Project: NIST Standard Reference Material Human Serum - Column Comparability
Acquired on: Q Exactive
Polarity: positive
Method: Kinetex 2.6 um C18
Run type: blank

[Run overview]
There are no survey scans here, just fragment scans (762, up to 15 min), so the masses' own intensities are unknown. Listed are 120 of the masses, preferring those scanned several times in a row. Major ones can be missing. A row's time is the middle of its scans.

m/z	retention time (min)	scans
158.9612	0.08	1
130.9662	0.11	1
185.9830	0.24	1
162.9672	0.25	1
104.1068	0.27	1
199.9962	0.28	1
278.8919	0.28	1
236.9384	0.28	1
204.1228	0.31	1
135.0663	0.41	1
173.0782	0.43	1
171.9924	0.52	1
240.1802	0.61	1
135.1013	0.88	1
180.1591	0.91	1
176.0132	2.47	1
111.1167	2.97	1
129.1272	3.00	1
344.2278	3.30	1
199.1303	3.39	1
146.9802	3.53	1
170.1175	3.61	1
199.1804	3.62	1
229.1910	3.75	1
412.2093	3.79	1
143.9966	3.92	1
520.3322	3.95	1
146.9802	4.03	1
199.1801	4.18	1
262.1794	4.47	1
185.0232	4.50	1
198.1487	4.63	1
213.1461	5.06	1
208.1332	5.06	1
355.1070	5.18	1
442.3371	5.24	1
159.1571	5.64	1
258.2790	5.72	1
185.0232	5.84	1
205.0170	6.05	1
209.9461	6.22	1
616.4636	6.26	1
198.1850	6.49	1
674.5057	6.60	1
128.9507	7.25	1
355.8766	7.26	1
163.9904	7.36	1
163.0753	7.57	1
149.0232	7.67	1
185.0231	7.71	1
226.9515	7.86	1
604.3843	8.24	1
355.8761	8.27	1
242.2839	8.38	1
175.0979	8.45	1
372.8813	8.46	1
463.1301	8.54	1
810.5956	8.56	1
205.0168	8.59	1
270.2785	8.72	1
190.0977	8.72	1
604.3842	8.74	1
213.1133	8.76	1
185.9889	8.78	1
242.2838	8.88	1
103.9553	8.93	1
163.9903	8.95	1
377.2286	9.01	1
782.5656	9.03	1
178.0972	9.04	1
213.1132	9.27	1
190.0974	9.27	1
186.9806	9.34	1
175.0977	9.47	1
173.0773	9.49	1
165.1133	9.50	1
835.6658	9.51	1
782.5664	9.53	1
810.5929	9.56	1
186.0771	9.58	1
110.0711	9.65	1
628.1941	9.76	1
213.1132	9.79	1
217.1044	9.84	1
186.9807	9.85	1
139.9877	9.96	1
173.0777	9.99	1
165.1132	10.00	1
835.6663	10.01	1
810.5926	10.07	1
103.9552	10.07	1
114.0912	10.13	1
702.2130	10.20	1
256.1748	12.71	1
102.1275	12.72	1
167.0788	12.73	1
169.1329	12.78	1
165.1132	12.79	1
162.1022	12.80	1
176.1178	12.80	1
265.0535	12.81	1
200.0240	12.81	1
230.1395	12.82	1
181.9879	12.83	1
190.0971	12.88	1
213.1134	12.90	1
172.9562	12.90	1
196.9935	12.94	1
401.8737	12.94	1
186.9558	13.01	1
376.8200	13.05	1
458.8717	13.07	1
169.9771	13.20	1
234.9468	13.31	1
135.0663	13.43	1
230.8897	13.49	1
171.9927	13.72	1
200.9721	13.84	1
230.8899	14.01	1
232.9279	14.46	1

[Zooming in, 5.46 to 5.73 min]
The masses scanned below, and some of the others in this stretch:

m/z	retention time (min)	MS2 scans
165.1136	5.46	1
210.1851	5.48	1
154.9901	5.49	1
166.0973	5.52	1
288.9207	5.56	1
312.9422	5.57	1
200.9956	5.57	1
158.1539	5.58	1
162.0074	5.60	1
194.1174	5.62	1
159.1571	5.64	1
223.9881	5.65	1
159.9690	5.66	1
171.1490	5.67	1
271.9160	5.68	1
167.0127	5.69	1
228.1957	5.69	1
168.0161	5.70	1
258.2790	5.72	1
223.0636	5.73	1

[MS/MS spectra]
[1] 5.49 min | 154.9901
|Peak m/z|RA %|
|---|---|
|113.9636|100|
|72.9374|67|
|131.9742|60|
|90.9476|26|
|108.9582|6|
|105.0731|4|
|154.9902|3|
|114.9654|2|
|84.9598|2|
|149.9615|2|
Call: Likely inorganic or metal-containing ion. (p = 0.80)

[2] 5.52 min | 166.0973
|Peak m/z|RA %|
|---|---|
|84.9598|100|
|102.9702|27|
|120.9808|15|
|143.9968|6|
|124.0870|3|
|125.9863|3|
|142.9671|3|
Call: Ion formula probably C8H12N3O+. This spectrum alone may not be enough to confirm it. Much of the strong signal is not assigned to this ion.

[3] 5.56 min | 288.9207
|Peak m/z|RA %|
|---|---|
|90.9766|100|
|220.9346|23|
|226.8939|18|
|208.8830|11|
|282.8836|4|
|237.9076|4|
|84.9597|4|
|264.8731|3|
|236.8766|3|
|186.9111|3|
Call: Likely inorganic or metal-containing ion. (p = 0.80)

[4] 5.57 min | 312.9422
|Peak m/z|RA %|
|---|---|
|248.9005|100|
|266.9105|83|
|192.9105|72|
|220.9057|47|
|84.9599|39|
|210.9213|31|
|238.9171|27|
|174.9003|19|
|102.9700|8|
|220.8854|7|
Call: Likely inorganic or metal-containing ion. (p = 0.80)

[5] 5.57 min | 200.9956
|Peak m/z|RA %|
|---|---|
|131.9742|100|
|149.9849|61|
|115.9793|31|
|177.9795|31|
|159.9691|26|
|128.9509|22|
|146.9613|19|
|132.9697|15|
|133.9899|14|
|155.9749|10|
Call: Likely inorganic or metal-containing ion. (p = 0.80)

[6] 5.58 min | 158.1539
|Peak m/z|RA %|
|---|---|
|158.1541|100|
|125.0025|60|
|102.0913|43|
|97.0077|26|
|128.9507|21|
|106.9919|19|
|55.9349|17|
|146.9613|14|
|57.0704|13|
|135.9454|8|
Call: Neutral losses: C4H8 to 102.0913. Ion C9H20NO+, likely [M+H]+ of C9H19NO; structure open. Much of the strong signal is not assigned to this ion.

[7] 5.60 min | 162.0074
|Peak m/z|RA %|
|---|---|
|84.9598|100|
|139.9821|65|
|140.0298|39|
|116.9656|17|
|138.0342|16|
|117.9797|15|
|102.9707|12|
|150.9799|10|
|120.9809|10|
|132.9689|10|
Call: Likely inorganic or metal-containing ion. (p = 0.80)

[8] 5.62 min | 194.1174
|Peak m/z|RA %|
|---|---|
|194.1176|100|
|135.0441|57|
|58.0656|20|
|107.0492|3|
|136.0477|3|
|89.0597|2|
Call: Neutral losses: C3H9N to 135.0441. Assigned product ions: 135.0441 C8H7O2+, 107.0492 C7H7O+, 58.0656 C3H8N+. Ion C11H16NO2+, likely [M]+ of C11H16NO2; structure open. (p = 0.88).
Possible structures for C11H16NO2 [M]+ (probability): 56% (4-carboxyphenyl)methyl-trimethylazanium, C[N+](C)(C)Cc1ccc(C(=O)O)cc1 | 6% (3-carboxyphenyl)methyl-trimethylazanium, C[N+](C)(C)Cc1cccc(C(=O)O)c1 | 38% other

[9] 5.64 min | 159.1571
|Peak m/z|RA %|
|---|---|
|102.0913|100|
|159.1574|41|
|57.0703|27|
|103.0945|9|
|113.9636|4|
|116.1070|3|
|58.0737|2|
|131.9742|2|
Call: Ion C9H20NO+, likely [M+H]+ of C9H19NO; structure open. The selected precursor is its M+1 isotope peak. (p = 0.77)

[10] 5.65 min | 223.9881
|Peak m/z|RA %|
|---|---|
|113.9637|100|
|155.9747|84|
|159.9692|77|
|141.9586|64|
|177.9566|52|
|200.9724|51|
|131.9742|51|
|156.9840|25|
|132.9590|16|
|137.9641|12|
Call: Likely inorganic or metal-containing ion. (p = 0.80)

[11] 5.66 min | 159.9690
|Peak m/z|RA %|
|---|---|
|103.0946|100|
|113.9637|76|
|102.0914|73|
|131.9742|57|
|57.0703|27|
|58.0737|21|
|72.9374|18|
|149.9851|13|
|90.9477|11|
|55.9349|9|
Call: Probably not a sample metabolite as such: iron adduct ion, FeC3H6NO3+. (p = 0.97)

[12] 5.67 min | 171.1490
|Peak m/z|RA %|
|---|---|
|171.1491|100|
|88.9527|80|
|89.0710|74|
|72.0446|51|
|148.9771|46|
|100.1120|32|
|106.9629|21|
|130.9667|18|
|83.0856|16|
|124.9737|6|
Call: Assigned ions: 100.1120 C6H14N+, 89.0710 C3H9N2O+, 72.0446 C3H6NO+. Ion C9H19N2O+, likely [M+H]+ of C9H18N2O; structure open. (p = 0.88).
Possible structures for C9H18N2O [M+H]+ (probability): 32% 3-Cyclohexyl-1,1-dimethylurea, CN(C)C(=O)NC1CCCCC1 | 4% 1-Cyclohexyl-3-ethylurea, CCNC(=O)NC1CCCCC1 | 64% other

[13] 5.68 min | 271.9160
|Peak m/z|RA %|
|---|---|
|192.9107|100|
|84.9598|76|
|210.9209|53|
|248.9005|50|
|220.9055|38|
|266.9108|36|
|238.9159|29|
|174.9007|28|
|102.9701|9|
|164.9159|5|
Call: Likely inorganic or metal-containing ion. (p = 0.80)

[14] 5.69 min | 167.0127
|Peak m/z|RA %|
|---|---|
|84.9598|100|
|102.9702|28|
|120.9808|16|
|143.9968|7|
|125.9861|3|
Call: Likely inorganic or metal-containing ion. (p = 0.80)

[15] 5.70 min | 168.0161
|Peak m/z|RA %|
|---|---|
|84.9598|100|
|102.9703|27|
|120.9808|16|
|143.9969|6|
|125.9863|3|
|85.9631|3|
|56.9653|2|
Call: Likely inorganic or metal-containing ion. (p = 0.80)

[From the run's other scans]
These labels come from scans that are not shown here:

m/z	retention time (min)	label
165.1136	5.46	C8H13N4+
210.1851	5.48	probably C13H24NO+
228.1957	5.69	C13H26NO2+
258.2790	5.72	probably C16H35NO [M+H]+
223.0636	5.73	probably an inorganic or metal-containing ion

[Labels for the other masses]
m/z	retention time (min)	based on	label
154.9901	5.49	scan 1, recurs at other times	probably an inorganic or metal-containing ion (perhaps background, or a peak's tail)
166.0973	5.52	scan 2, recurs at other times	tentatively C8H12N3O+ (the spectrum may be mixed) (perhaps background, or a peak's tail)
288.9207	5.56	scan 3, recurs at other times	probably an inorganic or metal-containing ion (perhaps background, or a peak's tail)
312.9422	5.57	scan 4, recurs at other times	probably an inorganic or metal-containing ion (perhaps background, or a peak's tail)
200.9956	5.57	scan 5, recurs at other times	probably an inorganic or metal-containing ion (perhaps background, or a peak's tail)
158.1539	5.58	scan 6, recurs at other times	probably C9H19NO [M+H]+ (the spectrum may be mixed) (perhaps background, or a peak's tail)
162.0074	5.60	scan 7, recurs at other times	probably an inorganic or metal-containing ion (perhaps background, or a peak's tail)
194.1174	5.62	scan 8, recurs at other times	probably C11H16NO2 [M]+ (perhaps background, or a peak's tail)
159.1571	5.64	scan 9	perhaps an isotope peak of C9H20NO+
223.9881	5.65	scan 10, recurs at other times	probably an inorganic or metal-containing ion (perhaps background, or a peak's tail)
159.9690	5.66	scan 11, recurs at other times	probably an iron adduct ion (perhaps background, or a peak's tail)
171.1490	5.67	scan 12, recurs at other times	probably C9H18N2O [M+H]+ (perhaps background, or a peak's tail)
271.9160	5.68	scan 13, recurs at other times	probably an inorganic or metal-containing ion (perhaps background, or a peak's tail)
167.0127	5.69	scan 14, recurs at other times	probably an inorganic or metal-containing ion (perhaps background, or a peak's tail)
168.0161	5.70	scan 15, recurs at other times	probably an inorganic or metal-containing ion (perhaps background, or a peak's tail)